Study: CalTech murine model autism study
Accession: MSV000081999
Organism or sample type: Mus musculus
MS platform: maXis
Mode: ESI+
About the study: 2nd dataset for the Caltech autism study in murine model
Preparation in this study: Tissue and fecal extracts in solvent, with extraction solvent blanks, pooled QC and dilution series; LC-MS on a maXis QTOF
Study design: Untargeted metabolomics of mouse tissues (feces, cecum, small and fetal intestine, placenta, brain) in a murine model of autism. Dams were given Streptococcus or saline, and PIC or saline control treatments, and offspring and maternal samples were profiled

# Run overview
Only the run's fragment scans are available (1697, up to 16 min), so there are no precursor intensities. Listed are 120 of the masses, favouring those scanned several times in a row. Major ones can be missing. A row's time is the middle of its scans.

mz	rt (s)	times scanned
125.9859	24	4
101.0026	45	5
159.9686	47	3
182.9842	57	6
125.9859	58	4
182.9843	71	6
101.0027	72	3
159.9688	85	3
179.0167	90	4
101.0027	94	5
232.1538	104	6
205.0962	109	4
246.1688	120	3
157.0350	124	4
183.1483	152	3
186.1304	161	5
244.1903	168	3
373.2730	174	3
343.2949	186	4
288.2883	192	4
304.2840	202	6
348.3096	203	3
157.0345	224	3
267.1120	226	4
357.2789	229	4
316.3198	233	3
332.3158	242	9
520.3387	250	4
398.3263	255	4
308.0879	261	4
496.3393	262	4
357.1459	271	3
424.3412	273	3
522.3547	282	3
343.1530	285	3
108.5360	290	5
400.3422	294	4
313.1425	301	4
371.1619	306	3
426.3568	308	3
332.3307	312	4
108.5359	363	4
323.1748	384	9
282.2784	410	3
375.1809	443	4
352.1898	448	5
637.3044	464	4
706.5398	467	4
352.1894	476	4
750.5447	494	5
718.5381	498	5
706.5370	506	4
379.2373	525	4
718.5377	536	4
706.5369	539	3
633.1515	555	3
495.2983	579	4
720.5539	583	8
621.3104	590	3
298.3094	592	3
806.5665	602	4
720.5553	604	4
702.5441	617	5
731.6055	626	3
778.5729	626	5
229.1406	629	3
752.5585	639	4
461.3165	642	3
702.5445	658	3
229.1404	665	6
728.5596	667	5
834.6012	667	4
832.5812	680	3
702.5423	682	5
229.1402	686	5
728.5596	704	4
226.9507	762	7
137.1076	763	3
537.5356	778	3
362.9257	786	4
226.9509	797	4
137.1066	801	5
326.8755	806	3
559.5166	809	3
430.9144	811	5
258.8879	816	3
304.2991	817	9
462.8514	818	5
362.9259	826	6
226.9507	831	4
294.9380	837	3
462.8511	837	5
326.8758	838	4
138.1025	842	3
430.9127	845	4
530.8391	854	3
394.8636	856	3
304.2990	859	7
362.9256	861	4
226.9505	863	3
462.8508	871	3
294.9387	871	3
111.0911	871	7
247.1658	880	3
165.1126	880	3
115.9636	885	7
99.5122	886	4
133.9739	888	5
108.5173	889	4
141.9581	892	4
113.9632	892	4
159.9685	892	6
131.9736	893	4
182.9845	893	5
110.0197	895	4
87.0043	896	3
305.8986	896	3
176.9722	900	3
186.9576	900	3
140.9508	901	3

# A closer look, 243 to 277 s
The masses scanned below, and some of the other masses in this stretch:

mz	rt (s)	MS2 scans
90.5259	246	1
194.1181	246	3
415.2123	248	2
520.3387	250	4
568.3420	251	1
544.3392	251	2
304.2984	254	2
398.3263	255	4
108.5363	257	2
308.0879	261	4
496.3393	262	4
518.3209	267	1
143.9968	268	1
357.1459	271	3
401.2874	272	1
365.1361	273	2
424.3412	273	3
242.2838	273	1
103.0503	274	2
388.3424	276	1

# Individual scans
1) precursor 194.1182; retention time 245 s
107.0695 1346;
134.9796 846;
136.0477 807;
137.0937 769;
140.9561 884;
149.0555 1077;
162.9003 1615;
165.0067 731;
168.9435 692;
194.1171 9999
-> Tentative composition C11H16NO2+. A better scan would help confirm this.

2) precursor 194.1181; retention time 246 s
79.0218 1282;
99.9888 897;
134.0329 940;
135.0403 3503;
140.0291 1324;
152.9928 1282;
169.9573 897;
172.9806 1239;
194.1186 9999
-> Tentative composition C11H16NO2+. A better scan would help confirm this.

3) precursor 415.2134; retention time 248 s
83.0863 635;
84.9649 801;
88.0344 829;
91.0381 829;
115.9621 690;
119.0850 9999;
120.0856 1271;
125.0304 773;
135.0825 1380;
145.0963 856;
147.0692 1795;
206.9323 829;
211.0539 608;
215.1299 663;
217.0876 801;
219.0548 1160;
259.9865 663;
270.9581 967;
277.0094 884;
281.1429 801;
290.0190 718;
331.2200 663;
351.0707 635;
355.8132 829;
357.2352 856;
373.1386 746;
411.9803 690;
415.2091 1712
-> The ion is C24H31O6+. A better scan would help confirm this. Estimated probability 0.91.
Annotated peaks:
83.0863: C6H11+
91.0381: C3H7O3+
119.0850: C9H11+
415.2091: precursor
Chance of each structure for C24H30O6 [M+H]+:
Dimethyldibenzylidene sorbitol, Cc1ccc(C2OC3COC(c4ccc(C)c(C)c4)OC3C(C(O)CO)O2)cc1C: 11%
CCc1ccc(C2OC3COC(c4ccc(CC)cc4)OC3C(C(O)CO)O2)cc1: 8%
Cc1ccc(C2OC3COC(c4ccc(C)cc4C)OC3C(C(O)CO)O2)c(C)c1: 3%
none of these: 78%

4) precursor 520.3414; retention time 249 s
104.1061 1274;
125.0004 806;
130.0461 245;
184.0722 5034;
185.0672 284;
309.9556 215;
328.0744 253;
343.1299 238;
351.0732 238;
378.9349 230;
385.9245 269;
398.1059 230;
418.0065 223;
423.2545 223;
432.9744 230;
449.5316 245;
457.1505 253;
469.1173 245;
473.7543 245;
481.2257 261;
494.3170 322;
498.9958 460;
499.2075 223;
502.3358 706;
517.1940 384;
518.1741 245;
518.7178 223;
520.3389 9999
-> [M+H]+ of LPC 18:2, C26H50NO7P (rule-based lipid annotation). Double-bond position and branching are not determined.
Annotated peaks:
104.1061: C5H14NO+
125.0004: C2H6O4P+
184.0722: C5H15NO4P+
520.3389: precursor

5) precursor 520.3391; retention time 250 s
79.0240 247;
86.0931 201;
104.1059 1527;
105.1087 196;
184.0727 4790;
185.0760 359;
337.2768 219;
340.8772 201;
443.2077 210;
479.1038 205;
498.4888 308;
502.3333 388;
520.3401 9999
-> Lipid: LPC 18:2 (C26H50NO7P, [M+H]+).
Annotated peaks:
104.1059: C5H14NO+
184.0727: C5H15NO4P+
520.3401: precursor

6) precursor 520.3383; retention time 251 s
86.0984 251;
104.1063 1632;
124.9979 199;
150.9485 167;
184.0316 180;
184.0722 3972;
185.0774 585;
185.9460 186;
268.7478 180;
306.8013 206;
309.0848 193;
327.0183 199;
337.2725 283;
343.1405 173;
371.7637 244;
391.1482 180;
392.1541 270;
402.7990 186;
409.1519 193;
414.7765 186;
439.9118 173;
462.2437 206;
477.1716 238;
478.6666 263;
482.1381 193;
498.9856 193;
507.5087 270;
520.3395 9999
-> LPC 18:2, C26H50NO7P, [M+H]+; lysophosphatidylcholine by its class-specific fragments. The chain is known only by its carbons and double bonds.
Annotated peaks:
104.1063: C5H14NO+
184.0722: C5H15NO4P+
337.2725: C21H37O3+ (C5H14NO4P lost)
520.3395: precursor

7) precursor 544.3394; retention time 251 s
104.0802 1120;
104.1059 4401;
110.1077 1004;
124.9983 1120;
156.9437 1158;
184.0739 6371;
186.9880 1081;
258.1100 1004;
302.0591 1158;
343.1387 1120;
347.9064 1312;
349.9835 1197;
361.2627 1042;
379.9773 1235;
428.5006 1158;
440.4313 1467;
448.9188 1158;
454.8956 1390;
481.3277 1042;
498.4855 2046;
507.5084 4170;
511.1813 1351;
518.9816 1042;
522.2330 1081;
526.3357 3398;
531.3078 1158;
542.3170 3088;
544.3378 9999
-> LPC 20:4, C28H50NO7P, [M+H]+; lysophosphatidylcholine by its class-specific fragments. The chain is known only by its carbons and double bonds.
Annotated peaks:
104.1059: C5H14NO+
124.9983: C2H6O4P+
544.3378: precursor

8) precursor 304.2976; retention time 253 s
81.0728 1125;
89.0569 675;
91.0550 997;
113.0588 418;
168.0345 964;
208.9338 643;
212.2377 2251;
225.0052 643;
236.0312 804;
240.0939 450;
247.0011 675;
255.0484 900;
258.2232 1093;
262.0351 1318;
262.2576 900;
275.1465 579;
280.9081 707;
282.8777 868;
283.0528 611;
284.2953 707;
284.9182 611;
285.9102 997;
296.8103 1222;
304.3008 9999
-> [M]+ of C21H38N; a weak lead is Benzododecinium, CCCCCCCCCCCC[N+](C)(C)Cc1ccccc1 or something close to it.

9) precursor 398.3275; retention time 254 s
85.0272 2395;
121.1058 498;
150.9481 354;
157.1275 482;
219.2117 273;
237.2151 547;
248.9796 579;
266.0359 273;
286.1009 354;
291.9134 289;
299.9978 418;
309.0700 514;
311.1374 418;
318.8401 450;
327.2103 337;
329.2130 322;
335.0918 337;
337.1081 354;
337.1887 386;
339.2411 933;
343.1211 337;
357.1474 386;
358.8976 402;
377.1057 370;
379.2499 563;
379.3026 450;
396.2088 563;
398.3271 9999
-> The ion is C23H44NO4+. A better scan would help confirm this.

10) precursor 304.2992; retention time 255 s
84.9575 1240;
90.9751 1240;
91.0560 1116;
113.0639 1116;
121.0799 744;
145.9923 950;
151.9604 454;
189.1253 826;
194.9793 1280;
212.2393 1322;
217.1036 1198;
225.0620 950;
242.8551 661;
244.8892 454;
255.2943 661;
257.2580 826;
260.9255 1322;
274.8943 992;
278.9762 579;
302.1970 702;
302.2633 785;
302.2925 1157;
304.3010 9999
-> Tentative composition C21H38N+.

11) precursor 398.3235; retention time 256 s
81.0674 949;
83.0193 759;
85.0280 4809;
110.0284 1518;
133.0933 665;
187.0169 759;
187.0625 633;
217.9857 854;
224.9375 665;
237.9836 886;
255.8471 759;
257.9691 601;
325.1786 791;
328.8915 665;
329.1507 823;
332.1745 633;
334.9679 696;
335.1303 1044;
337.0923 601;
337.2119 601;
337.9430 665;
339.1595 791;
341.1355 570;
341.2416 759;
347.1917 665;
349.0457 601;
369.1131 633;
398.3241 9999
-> The ion is C23H44NO4+. A better scan would help confirm this.

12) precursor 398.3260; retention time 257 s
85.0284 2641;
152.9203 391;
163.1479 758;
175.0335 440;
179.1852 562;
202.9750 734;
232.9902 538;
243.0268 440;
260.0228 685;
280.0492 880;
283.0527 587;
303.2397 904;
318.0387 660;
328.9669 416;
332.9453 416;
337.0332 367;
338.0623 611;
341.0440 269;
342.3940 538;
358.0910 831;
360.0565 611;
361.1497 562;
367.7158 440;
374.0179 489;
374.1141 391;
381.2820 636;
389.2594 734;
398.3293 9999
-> Tentative composition C23H44NO4+.

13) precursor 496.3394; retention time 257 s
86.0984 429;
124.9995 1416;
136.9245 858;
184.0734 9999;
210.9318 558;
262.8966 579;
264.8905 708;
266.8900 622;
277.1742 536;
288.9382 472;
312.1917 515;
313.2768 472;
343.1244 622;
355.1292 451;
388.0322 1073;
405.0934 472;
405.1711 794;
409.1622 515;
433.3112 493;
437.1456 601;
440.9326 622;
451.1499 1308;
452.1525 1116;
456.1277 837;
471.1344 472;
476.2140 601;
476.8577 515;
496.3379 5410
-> The ion is C24H51NO7P+. Estimated probability 0.99. Likely class: Glycerophospholipids.
Annotated peaks:
124.9995: C2H6O4P+
184.0734: C5H15NO4P+
312.1917: C13H31NO5P+ (C11H20O2 lost)
496.3379: precursor

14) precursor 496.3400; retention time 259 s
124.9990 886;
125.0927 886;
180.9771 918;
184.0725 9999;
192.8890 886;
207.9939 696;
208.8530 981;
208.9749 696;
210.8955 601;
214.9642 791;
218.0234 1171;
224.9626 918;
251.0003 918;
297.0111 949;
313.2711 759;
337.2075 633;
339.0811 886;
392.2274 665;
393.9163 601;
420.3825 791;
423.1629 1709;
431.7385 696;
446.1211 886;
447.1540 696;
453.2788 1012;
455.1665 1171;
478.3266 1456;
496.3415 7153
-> The ion is C24H51NO7P+. Estimated probability 0.99. Likely class: Glycerophospholipids.
Annotated peaks:
124.9990: C2H6O4P+
184.0725: C5H15NO4P+
313.2711: C19H37O3+ (C5H14NO4P lost)
478.3266: C24H49NO6P+ (H2O lost)
496.3415: precursor

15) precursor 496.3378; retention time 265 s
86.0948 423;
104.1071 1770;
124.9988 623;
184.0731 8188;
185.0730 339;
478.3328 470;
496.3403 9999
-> Level 3: LPC 16:0 | C24H50NO7P | [M+H]+.
Annotated peaks:
104.1071: C5H14NO+
124.9988: C2H6O4P+
184.0731: C5H15NO4P+
496.3403: precursor

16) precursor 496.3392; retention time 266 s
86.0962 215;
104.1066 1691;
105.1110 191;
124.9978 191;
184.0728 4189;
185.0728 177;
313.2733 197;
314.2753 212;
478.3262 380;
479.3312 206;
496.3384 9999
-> Level 3: LPC 16:0 | C24H50NO7P | [M+H]+. The spectrum gives chain length, not branching or attachment site.
Annotated peaks:
86.0962: C5H12N+
104.1066: C5H14NO+
184.0728: C5H15NO4P+
313.2733: C19H37O3+ (C5H14NO4P lost)
478.3262: C24H49NO6P+ (H2O lost)
496.3384: precursor

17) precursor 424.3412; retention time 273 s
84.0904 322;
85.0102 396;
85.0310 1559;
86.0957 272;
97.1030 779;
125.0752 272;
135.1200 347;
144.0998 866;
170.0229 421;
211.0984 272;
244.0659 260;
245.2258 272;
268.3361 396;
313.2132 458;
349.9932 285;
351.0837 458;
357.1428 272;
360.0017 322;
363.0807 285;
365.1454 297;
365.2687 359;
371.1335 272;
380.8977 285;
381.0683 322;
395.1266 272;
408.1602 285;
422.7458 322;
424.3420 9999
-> The ion is C25H46NO4+. A better scan would help confirm this.

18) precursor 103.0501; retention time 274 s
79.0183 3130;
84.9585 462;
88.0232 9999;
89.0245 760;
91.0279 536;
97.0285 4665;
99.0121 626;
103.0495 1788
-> Tentative composition C3H7N2O2+. A better scan would help confirm this. Much of the strong signal is not assigned to this ion.

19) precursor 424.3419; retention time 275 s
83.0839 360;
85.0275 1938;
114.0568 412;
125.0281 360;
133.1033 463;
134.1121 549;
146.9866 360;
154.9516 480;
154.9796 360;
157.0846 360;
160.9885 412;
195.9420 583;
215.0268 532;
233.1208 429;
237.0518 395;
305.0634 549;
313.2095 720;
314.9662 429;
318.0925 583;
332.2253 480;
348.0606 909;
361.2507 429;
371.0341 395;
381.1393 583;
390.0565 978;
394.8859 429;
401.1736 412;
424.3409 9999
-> Tentative composition C25H46NO4+. A better scan would help confirm this.

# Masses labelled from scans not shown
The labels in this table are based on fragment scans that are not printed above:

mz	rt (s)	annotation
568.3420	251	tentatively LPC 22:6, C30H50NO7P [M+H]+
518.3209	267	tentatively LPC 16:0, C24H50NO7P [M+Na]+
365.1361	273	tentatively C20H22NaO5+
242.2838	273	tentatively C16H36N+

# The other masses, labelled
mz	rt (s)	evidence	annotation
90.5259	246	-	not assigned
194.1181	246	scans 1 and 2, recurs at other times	tentatively C11H16NO2+ (perhaps background, or a peak's tail)
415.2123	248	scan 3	probably C24H31O6+
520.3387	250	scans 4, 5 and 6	LPC 18:2, C26H50NO7P [M+H]+
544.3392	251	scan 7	LPC 20:4, C28H50NO7P [M+H]+
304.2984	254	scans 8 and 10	tentatively Benzododecinium or an isomer, C21H38N [M]+, usually a lab contaminant
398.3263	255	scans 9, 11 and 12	probably C23H44NO4+
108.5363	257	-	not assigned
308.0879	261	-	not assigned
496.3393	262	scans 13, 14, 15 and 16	LPC 16:0, C24H50NO7P [M+H]+
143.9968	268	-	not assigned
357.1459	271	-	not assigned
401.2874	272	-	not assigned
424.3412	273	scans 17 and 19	probably C25H46NO4+
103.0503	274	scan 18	tentatively C3H7N2O2+ (the spectrum may be mixed)
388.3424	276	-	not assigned